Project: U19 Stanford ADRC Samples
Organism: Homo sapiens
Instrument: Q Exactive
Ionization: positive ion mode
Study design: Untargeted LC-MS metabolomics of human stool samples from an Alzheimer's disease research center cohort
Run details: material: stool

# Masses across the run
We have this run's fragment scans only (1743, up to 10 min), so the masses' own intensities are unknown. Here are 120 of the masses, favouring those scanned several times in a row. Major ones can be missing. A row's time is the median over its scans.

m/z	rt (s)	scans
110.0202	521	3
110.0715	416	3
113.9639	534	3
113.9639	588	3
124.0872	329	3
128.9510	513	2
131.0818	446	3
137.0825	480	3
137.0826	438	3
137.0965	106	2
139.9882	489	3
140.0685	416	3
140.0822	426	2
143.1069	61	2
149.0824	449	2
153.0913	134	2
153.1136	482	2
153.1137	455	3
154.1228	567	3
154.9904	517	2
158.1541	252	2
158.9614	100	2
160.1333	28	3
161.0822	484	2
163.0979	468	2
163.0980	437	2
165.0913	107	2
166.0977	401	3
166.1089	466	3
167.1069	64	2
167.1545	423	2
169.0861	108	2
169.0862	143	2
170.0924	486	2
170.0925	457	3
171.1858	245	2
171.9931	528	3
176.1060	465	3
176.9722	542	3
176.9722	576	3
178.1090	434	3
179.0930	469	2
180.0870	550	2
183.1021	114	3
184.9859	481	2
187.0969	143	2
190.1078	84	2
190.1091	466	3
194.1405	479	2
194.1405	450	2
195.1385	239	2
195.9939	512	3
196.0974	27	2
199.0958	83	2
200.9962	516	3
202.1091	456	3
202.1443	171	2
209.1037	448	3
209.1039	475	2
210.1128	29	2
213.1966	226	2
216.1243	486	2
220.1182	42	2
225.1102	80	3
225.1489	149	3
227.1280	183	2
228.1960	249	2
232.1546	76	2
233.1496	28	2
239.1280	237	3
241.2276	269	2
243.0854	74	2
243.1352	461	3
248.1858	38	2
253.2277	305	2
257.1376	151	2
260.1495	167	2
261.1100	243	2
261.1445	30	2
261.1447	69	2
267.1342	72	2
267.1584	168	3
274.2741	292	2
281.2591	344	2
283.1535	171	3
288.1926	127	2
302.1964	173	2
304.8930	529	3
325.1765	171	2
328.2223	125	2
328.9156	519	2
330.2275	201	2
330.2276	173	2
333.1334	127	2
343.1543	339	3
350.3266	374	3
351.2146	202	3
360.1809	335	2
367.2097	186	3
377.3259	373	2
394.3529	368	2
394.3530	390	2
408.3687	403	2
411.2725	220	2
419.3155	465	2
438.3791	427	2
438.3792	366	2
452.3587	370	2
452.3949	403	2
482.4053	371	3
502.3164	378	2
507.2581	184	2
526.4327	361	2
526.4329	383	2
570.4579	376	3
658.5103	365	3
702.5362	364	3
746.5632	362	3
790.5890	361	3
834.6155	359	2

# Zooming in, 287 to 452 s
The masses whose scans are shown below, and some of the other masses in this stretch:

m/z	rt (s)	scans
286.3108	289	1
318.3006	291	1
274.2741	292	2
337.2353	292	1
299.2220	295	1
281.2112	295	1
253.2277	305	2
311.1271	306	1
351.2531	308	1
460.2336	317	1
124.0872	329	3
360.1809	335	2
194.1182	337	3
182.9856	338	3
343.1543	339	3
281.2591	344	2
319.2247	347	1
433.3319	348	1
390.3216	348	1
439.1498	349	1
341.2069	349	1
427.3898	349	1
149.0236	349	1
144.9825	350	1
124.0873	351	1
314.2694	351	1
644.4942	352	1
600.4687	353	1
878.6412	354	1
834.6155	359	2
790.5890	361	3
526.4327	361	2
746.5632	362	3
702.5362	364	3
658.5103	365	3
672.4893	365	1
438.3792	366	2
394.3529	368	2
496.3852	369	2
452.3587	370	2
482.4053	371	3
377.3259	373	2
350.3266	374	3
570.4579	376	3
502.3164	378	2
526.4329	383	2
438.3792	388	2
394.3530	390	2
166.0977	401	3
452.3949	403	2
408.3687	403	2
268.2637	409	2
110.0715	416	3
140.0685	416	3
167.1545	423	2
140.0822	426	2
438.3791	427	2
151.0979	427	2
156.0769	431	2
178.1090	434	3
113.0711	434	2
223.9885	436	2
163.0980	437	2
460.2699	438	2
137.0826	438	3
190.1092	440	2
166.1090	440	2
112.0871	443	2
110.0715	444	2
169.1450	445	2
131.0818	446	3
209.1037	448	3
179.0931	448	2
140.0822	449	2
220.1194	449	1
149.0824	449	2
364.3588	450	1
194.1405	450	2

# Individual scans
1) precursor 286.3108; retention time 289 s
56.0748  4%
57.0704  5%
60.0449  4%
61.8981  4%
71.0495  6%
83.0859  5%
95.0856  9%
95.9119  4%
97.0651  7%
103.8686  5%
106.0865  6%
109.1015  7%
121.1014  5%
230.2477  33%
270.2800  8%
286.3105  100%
The ion is C18H40NO+. Confidence 0.97.
Peaks: 286.3105 C18H40NO+ (precursor) | 270.2800 C17H36NO+ (loss of CH4) | 230.2477 C14H32NO+ (loss of C4H8) | 109.1015 C8H13+ | 95.0856 C7H11+ | 83.0859 C6H11+ | 71.0495 C4H7O+ | 60.0449 C2H6NO+ | 57.0704 C4H9+

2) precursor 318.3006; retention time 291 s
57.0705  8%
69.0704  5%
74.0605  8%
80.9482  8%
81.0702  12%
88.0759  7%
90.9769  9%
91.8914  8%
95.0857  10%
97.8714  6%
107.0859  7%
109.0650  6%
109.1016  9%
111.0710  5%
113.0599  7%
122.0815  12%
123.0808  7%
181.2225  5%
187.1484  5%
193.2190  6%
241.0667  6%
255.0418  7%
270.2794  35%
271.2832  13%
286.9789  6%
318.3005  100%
Tentative composition C18H40NO3+. Confidence 0.88.
Possible structures for C18H36O3 [M+NH4]+ (probability): 2-hydroxyoctadecanoate, CCCCCCCCCCCCCCCCC(O)C(=O)O 0.20 | something else 0.80
Peaks: 318.3005 C18H40NO3+ (precursor) | 270.2794 C17H36NO+ (loss of CH4O2) | 123.0808 C8H11O+ | 122.0815 C4H12NO3+ | 113.0599 C6H9O2+ | 109.1016 C8H13+ | 109.0650 C7H9O+ | 107.0859 C8H11+ | 95.0857 C7H11+ | 88.0759 C4H10NO+ | 81.0702 C6H9+ | 74.0605 C3H8NO+ | 69.0704 C5H9+ | 57.0705 C4H9+

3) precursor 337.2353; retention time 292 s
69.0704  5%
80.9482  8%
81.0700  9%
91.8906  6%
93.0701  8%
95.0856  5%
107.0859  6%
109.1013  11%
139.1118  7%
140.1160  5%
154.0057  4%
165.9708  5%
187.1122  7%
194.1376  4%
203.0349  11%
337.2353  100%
Tentative composition C18H34NaO4+. A better scan would help confirm this. Confidence 0.76.
Peaks: 337.2353 C18H34NaO4+ (precursor) | 139.1118 C9H15O+ | 109.1013 C8H13+ | 107.0859 C8H11+ | 95.0856 C7H11+ | 93.0701 C7H9+ | 81.0700 C6H9+ | 69.0704 C5H9+

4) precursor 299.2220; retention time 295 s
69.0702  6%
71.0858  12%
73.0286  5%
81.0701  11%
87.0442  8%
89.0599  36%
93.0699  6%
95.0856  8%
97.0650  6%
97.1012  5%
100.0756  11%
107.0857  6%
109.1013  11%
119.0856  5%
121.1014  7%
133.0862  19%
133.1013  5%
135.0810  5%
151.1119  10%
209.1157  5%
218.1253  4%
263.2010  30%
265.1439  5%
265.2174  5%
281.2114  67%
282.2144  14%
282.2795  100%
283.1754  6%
Likely formula C17H30O4 ([M+H]+, ion C17H31O4+). Confidence 0.82.
Peaks: 281.2114 C17H29O3+ (loss of H2O) | 263.2010 C17H27O2+ (loss of 2 H2O) | 151.1119 C10H15O+ | 135.0810 C9H11O+ | 133.1013 C10H13+ | 121.1014 C9H13+ | 119.0856 C9H11+ | 109.1013 C8H13+ | 107.0857 C8H11+ | 97.1012 C7H13+ | 97.0650 C6H9O+ | 95.0856 C7H11+ | 93.0699 C7H9+ | 87.0442 C4H7O2+ | 81.0701 C6H9+ | 73.0286 C3H5O2+ | 71.0858 C5H11+ | 69.0702 C5H9+

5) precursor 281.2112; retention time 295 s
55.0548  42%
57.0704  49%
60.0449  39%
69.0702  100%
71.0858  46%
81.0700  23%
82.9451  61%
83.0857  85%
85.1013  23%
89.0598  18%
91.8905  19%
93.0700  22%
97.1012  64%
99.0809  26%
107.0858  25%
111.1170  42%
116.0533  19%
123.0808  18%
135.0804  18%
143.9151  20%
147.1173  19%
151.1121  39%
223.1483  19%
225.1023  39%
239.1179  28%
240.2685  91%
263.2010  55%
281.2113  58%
The ion is C17H29O3+. Confidence 1.00.
Peaks: 281.2113 C17H29O3+ (precursor) | 263.2010 C17H27O2+ (loss of H2O) | 151.1121 C10H15O+ | 147.1173 C11H15+ | 135.0804 C9H11O+ | 123.0808 C8H11O+ | 111.1170 C8H15+ | 107.0858 C8H11+ | 99.0809 C6H11O+ | 97.1012 C7H13+ | 93.0700 C7H9+ | 85.1013 C6H13+ | 83.0857 C6H11+ | 81.0700 C6H9+ | 71.0858 C5H11+ | 69.0702 C5H9+ | 57.0704 C4H9+ | 55.0548 C4H7+

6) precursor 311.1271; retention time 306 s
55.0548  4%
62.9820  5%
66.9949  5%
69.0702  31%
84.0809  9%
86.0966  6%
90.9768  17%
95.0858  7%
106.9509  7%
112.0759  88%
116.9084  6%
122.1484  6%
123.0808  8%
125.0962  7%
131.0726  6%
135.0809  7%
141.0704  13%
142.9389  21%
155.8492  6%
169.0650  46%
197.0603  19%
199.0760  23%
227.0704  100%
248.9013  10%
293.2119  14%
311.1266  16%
Candidate ion formulas, none certain: C14H20ClN4O2+ 0.20. By mass alone: 141.0704 C11H9+, 135.0809 C9H11O+, 125.0962 C8H13O+, 123.0808 C8H11O+, 112.0759 C6H10NO+, 95.0858 C7H11+, 86.0966 C5H12N+, 84.0809 C5H10N+, 69.0702 C5H9+.

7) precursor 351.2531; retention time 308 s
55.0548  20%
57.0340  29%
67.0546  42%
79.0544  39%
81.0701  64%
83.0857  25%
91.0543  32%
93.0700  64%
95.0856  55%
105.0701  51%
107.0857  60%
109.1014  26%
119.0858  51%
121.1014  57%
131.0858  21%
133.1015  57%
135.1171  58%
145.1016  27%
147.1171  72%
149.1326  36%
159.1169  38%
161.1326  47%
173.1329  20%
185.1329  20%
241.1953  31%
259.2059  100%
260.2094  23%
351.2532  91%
The ion is C21H35O4+. Confidence 1.00.
Peaks: 351.2532 C21H35O4+ (precursor) | 259.2059 C18H27O+ (loss of C3H8O3) | 241.1953 C18H25+ | 185.1329 C14H17+ | 173.1329 C13H17+ | 161.1326 C12H17+ | 159.1169 C12H15+ | 149.1326 C11H17+ | 147.1171 C11H15+ | 145.1016 C11H13+ | 135.1171 C10H15+ | 133.1015 C10H13+ | 131.0858 C10H11+ | 121.1014 C9H13+ | 119.0858 C9H11+ | 109.1014 C8H13+ | 107.0857 C8H11+ | 105.0701 C8H9+ | 95.0856 C7H11+ | 93.0700 C7H9+ | 91.0543 C7H7+ | 83.0857 C6H11+ | 81.0701 C6H9+ | 79.0544 C6H7+ | 67.0546 C5H7+ | 57.0340 C3H5O+ | 55.0548 C4H7+

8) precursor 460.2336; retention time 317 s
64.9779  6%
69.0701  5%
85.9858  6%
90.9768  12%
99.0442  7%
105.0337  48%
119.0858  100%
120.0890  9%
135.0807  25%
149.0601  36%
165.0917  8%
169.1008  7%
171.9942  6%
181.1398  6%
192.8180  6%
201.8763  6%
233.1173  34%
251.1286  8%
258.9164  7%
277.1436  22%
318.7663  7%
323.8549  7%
Likely formula C25H30O7 ([M+NH4]+, ion C25H34NO7+). Confidence 0.92.
Peaks: 277.1436 C16H21O4+ | 251.1286 C14H19O4+ | 233.1173 C14H17O3+ | 169.1008 C13H13+ | 165.0917 C10H13O2+ | 149.0601 C9H9O2+ | 135.0807 C9H11O+ | 119.0858 C9H11+ | 105.0337 C7H5O+ | 99.0442 C5H7O2+ | 69.0701 C5H9+

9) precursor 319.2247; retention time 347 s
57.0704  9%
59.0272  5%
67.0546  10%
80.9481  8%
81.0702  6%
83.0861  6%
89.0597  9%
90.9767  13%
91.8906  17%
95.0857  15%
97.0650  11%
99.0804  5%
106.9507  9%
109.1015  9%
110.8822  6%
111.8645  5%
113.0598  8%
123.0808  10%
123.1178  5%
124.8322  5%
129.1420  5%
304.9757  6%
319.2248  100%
The ion is C18H32NaO3+. Another ion of the same compound would help confirm this. Confidence 0.98.
Peaks: 319.2248 C18H32NaO3+ (precursor) | 123.1178 C9H15+ | 123.0808 C8H11O+ | 113.0598 C6H9O2+ | 109.1015 C8H13+ | 99.0804 C6H11O+ | 97.0650 C6H9O+ | 95.0857 C7H11+ | 83.0861 C6H11+ | 81.0702 C6H9+ | 67.0546 C5H7+ | 57.0704 C4H9+

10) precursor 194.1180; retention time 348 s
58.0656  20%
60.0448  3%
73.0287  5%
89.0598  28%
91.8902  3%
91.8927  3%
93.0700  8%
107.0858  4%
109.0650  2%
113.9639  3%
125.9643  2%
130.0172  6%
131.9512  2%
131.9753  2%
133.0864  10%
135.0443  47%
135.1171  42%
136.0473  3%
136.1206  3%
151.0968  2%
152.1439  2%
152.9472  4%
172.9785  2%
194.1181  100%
Tentative composition C11H16NO2+. Confidence 0.80.
Peaks: 194.1181 C11H16NO2+ (precursor) | 135.1171 C10H15+ (loss of CHNO2) | 135.0443 C8H7O2+ (loss of C3H9N) | 109.0650 C7H9O+ (loss of C4H7NO) | 107.0858 C8H11+ (loss of C3H5NO2) | 93.0700 C7H9+ | 73.0287 C3H5O2+ | 60.0448 C2H6NO+ | 58.0656 C3H8N+

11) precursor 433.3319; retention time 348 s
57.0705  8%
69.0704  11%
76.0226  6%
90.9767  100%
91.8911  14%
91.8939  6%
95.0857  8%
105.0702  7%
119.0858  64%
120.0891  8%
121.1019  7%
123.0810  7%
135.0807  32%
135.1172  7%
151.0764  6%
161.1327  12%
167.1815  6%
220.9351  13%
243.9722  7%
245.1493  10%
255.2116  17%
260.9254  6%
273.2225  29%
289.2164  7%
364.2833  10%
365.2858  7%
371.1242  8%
Tentative composition C27H45O4+. Confidence 0.84.
Peaks: 365.2858 C26H37O+ | 289.2164 C19H29O2+ | 273.2225 C19H29O+ | 255.2116 C19H27+ | 161.1327 C12H17+ | 151.0764 C9H11O2+ | 135.1172 C10H15+ | 135.0807 C9H11O+ | 123.0810 C8H11O+ | 121.1019 C9H13+ | 119.0858 C9H11+ | 105.0702 C8H9+ | 95.0857 C7H11+ | 69.0704 C5H9+ | 57.0705 C4H9+

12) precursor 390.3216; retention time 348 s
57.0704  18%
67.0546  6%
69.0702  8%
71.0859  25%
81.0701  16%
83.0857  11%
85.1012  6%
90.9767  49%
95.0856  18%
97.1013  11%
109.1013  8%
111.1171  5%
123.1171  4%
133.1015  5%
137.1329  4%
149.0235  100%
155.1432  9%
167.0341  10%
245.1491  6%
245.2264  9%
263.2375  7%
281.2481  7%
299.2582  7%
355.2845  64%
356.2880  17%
Likely formula C21H40O5 ([M+NH4]+, ion C21H44NO5+).

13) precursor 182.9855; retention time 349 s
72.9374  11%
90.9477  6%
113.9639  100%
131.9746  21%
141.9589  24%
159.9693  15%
Likely inorganic or metal-containing ion. Confidence 0.80.

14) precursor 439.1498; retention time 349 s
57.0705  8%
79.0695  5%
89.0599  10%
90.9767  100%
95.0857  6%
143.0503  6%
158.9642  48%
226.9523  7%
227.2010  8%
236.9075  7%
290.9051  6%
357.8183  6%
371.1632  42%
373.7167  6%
By mass alone: 95.0857 C7H11+, 89.0599 C4H9O2+, 57.0705 C4H9+.

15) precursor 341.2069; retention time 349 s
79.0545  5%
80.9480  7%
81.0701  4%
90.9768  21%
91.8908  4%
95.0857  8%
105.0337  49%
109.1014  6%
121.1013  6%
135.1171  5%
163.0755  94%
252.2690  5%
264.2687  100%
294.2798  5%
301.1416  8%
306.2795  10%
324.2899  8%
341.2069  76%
Tentative composition C17H29N2O5+. The call may need more than this one scan. Confidence 0.58.
Possible structures for C17H28N2O5 [M+H]+ (probability): Perindoprilat, CCCC(NC(C)C(=O)N1C(C(=O)O)CC2CCCCC21)C(=O)O 0.53 | something else 0.47
Peaks: 341.2069 C17H29N2O5+ (precursor) | 163.0755 C10H11O2+ | 135.1171 C10H15+ | 121.1013 C9H13+ | 109.1014 C8H13+ | 105.0337 C7H5O+ | 95.0857 C7H11+ | 81.0701 C6H9+ | 79.0545 C6H7+

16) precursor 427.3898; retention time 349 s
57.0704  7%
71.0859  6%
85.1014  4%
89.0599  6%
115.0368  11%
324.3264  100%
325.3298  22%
Likely carboxymethyl-dimethyl-[3-(octadecanoylamino)propyl]azanium, CCCCCCCCCCCCCCCCCC(=O)NCCC[N+](C)(C)CC(=O)[O-] or a close isomer (C25H50N2O3, [M+H]+). Confidence 0.79. Likely class: Carboxylic acids and derivatives.
Peaks: 324.3264 C21H42NO+ | 85.1014 C6H13+ | 71.0859 C5H11+ | 57.0704 C4H9+

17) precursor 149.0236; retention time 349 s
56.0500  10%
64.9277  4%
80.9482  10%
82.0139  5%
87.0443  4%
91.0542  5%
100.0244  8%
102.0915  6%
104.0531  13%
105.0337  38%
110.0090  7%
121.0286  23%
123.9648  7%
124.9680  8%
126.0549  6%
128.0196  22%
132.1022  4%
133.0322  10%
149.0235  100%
The ion is C8H5O3+. A better scan would help confirm this.

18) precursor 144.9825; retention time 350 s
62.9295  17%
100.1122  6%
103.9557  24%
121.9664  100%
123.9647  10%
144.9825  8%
Likely inorganic or metal-containing ion. Confidence 0.80.

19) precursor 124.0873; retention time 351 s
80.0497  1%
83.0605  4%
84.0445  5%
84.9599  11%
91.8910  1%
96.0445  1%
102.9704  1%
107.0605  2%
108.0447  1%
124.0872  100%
Tentative composition C6H10N3+. The call may need more than this one scan.

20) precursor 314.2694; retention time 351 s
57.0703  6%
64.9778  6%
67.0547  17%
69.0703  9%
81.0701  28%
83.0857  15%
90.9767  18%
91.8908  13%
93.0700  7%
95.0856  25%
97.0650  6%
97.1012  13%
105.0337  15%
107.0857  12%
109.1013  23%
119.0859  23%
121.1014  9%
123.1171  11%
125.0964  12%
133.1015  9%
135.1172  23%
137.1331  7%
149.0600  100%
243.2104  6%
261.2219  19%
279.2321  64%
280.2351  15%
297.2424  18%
The ion is C18H36NO3+. Confidence 1.00.
Peaks: 297.2424 C18H33O3+ (loss of NH3) | 279.2321 C18H31O2+ (loss of H2O + NH3) | 261.2219 C18H29O+ (loss of 2 H2O + NH3) | 243.2104 C18H27+ | 137.1331 C10H17+ | 135.1172 C10H15+ | 133.1015 C10H13+ | 125.0964 C8H13O+ | 123.1171 C9H15+ | 121.1014 C9H13+ | 119.0859 C9H11+ | 109.1013 C8H13+ | 107.0857 C8H11+ | 105.0337 C7H5O+ | 97.1012 C7H13+ | 97.0650 C6H9O+ | 95.0856 C7H11+ | 93.0700 C7H9+ | 83.0857 C6H11+ | 81.0701 C6H9+ | 69.0703 C5H9+ | 67.0547 C5H7+ | 57.0703 C4H9+

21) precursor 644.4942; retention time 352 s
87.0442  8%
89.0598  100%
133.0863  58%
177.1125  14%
Likely formula C32H66O11 ([M+NH4]+, ion C32H70NO11+). Confidence 0.89. Likely class: Organooxygen compounds.
Possible structures for C32H66O11 [M+NH4]+ (probability): CCCCCCCCCCCCOCCOCCOCCOCCOCCOCCOCCOCCOCCOCCO 0.37 | CC(C)CC(C)CC(CC(C)C)OCCOCCOCCOCCOCCOCCOCCOCCOCCOCCO 0.06 | CCCCCCCCCCC(C)OCCOCCOCCOCCOCCOCCOCCOCCOCCOCCO (in silico) 0.04 | something else 0.53
Peaks: 177.1125 C8H17O4+ | 133.0863 C6H13O3+ | 89.0598 C4H9O2+ | 87.0442 C4H7O2+

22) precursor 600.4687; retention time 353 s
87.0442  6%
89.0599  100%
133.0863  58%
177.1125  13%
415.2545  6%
Likely Polidocanol, CCCCCCCCCCCCOCCOCCOCCOCCOCCOCCOCCOCCOCCO or a close isomer (C30H62O10, [M+NH4]+). Confidence 0.86. Likely class: Organooxygen compounds.
Peaks: 415.2545 C18H39O10+ | 177.1125 C8H17O4+ | 133.0863 C6H13O3+ | 89.0599 C4H9O2+ | 87.0442 C4H7O2+

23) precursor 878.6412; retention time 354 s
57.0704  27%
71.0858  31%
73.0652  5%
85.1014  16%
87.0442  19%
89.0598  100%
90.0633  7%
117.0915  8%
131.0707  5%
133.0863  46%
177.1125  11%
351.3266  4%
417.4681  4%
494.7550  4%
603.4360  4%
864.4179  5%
[M+NH4]+ of C43H88O16; a weak lead is CCCCCCCCCCCCCOCCOCCOCCOCCOCCOCCOCCOCCOCCOCCOCCOCCOCCOCCOCCO or something close to it. Confidence 0.51.
Possible structures for C43H88O16 [M+NH4]+ (probability): CCCCCCCCCCCCCOCCOCCOCCOCCOCCOCCOCCOCCOCCOCCOCCOCCOCCOCCOCCO 0.28 | CC(C)CCCCCCCCCCOCCOCCOCCOCCOCCOCCOCCOCCOCCOCCOCCOCCOCCOCCOCCO 0.07 | something else 0.65
Peaks: 351.3266 C23H43O2+ | 177.1125 C8H17O4+ | 133.0863 C6H13O3+ | 131.0707 C6H11O3+ | 117.0915 C6H13O2+ | 89.0598 C4H9O2+ | 87.0442 C4H7O2+ | 85.1014 C6H13+ | 73.0652 C4H9O+ | 71.0858 C5H11+ | 57.0704 C4H9+

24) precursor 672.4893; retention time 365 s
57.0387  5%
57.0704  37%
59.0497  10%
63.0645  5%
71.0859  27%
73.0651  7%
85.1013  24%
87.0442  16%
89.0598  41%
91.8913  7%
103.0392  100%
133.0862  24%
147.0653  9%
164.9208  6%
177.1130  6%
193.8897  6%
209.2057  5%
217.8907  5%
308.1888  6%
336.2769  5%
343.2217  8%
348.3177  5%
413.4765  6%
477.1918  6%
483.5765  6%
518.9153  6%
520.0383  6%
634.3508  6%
Likely formula C33H66O12 ([M+NH4]+, ion C33H70NO12+). Confidence 0.95. Likely class: Carboxylic acids and derivatives.
Possible structures for C33H66O12 [M+NH4]+ (probability): CCCCCCCCCCCCCOCCOCCOCCOCCOCCOCCOCCOCCOCCOCC(=O)O 0.52 | something else 0.48
Peaks: 177.1130 C8H17O4+ | 147.0653 C6H11O4+ | 133.0862 C6H13O3+ | 103.0392 C4H7O3+ | 89.0598 C4H9O2+ | 87.0442 C4H7O2+ | 85.1013 C6H13+ | 73.0651 C4H9O+ | 71.0859 C5H11+ | 59.0497 C3H7O+ | 57.0704 C4H9+

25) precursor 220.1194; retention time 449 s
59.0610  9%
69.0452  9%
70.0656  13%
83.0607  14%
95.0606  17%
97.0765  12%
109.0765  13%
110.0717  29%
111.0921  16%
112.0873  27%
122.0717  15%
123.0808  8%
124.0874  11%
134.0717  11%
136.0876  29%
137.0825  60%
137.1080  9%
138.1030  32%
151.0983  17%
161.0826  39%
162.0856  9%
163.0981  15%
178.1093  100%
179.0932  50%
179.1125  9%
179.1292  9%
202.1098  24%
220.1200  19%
Tentative composition C10H14N5O+. Confidence 0.88.
Peaks: 220.1200 C10H14N5O+ (precursor) | 202.1098 C10H12N5+ (loss of H2O) | 179.0932 C8H11N4O+ (loss of C2H3N) | 178.1093 C8H12N5+ (loss of C2H2O) | 163.0981 C8H11N4+ (loss of C2H3NO) | 161.0826 C8H9N4+ (loss of C2H5NO) | 151.0983 C7H11N4+ (loss of C3H3NO) | 138.1030 C7H12N3+ (loss of C3H2N2O) | 137.1080 C8H13N2+ (loss of C2HN3O) | 137.0825 C6H9N4+ (loss of C4H5NO) | 136.0876 C7H10N3+ (loss of C3H4N2O) | 134.0717 C7H8N3+ (loss of C3H6N2O) | 124.0874 C6H10N3+ (loss of C4H4N2O) | 122.0717 C6H8N3+ (loss of C4H6N2O) | 112.0873 C5H10N3+ | 111.0921 C6H11N2+ | 110.0717 C5H8N3+ | 109.0765 C6H9N2+ | 97.0765 C5H9N2+ | 95.0606 C5H7N2+ | 83.0607 C4H7N2+ | 70.0656 C4H8N+ | 69.0452 C3H5N2+ | 59.0610 C2H7N2+

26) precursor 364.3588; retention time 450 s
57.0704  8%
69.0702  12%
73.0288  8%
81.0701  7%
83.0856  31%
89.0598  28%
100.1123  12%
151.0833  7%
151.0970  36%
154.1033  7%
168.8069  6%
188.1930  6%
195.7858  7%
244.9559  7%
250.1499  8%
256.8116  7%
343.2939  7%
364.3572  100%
The ion is C24H46NO+. A better scan would help confirm this.

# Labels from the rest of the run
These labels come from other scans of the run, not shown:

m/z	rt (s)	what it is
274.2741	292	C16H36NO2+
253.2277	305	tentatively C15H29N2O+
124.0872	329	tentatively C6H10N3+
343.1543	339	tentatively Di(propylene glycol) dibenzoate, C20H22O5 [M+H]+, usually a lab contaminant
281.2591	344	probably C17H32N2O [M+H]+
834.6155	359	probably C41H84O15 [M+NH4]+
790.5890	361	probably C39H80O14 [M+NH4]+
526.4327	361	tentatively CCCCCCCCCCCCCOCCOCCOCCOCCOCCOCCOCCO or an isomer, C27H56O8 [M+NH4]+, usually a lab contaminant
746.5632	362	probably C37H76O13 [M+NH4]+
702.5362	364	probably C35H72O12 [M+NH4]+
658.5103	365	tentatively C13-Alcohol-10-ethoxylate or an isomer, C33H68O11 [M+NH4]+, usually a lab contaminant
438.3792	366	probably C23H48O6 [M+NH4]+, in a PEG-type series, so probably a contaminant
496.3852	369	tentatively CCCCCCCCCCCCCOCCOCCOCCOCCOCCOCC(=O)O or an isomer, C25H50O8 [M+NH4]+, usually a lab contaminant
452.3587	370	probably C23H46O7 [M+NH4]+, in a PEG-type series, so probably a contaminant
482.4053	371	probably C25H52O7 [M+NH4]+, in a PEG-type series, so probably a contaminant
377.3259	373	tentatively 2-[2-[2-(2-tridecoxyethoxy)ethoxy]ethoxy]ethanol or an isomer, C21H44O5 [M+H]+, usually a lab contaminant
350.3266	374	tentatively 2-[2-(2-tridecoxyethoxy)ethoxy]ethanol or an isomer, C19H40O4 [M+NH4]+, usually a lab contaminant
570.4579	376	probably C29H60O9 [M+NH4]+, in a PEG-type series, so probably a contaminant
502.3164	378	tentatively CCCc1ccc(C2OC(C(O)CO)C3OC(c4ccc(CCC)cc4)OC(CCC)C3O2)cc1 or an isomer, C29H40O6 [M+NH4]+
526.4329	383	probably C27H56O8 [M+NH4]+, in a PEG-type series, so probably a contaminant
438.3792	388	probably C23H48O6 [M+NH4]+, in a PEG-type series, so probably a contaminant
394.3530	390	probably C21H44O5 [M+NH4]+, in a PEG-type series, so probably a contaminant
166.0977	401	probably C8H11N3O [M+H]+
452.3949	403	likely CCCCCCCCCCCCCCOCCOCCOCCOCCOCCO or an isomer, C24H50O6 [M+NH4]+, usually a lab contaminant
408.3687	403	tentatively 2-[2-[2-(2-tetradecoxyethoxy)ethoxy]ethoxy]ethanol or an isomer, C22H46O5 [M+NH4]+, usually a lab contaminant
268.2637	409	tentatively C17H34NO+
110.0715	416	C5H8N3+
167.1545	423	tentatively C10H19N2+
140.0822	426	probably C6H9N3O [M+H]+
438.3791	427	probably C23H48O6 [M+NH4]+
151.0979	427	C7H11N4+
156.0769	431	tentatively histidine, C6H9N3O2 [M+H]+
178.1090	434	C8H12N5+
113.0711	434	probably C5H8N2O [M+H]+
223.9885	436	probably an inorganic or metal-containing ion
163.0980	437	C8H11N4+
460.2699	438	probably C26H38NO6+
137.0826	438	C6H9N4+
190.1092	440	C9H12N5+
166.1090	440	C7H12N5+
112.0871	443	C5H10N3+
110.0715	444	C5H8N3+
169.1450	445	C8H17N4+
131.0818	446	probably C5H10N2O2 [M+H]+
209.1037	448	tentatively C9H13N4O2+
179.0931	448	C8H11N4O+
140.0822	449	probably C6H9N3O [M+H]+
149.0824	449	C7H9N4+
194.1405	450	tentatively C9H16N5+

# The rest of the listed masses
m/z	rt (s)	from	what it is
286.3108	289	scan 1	C18H40NO+
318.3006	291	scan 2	tentatively C18H40NO3+
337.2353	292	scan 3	tentatively C18H34NaO4+
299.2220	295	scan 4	probably C17H30O4 [M+H]+
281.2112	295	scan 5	C17H29O3+
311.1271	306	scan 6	no label
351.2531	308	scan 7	C21H35O4+
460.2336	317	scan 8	probably C25H30O7 [M+NH4]+
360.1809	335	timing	probably [M+NH4]+ of the molecule that gives 343.1543 (tentatively Di(propylene glycol) dibenzoate), usually a lab contaminant
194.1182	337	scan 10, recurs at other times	tentatively C11H16NO2+ (perhaps background, or a peak's tail)
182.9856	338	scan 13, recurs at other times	probably an inorganic or metal-containing ion (perhaps background, or a peak's tail)
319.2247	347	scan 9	probably C18H32NaO3+
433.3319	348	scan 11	tentatively C27H45O4+
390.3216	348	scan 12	probably C21H40O5 [M+NH4]+
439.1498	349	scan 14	no label
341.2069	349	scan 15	tentatively C17H29N2O5+
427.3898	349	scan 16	likely carboxymethyl-dimethyl-[3-(octadecanoylamino)propyl]azanium or an isomer, C25H50N2O3 [M+H]+, usually a lab contaminant
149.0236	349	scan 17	probably C8H5O3+
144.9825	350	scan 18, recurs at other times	probably an inorganic or metal-containing ion (perhaps background, or a peak's tail)
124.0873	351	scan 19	tentatively C6H10N3+
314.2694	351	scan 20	C18H36NO3+
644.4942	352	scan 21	probably C32H66O11 [M+NH4]+, in a PEG-type series, so probably a contaminant
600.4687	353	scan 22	likely Polidocanol or an isomer, C30H62O10 [M+NH4]+, usually a lab contaminant
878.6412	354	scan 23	tentatively CCCCCCCCCCCCCOCCOCCOCCOCCOCCOCCOCCOCCOCCOCCOCCOCCOCCOCCOCCO or an isomer, C43H88O16 [M+NH4]+, usually a lab contaminant
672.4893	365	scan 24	probably C33H66O12 [M+NH4]+
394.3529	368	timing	probably [M+NH4]+ of the molecule that gives 377.3259 (C21H44O5), usually a lab contaminant
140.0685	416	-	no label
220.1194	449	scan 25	tentatively C10H14N5O+
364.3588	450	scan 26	probably C24H46NO+

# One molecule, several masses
- At 339 s, 2 masses probably come from one molecule, tentatively Di(propylene glycol) dibenzoate (C20H22O5), usually a lab contaminant: 343.1543 [M+H]+ and 360.1809 [M+NH4]+.
- At 373 s, 2 masses probably come from one molecule, tentatively 2-[2-[2-(2-tridecoxyethoxy)ethoxy]ethoxy]ethanol or an isomer (C21H44O5), usually a lab contaminant: 377.3259 [M+H]+ and 394.3529 [M+NH4]+.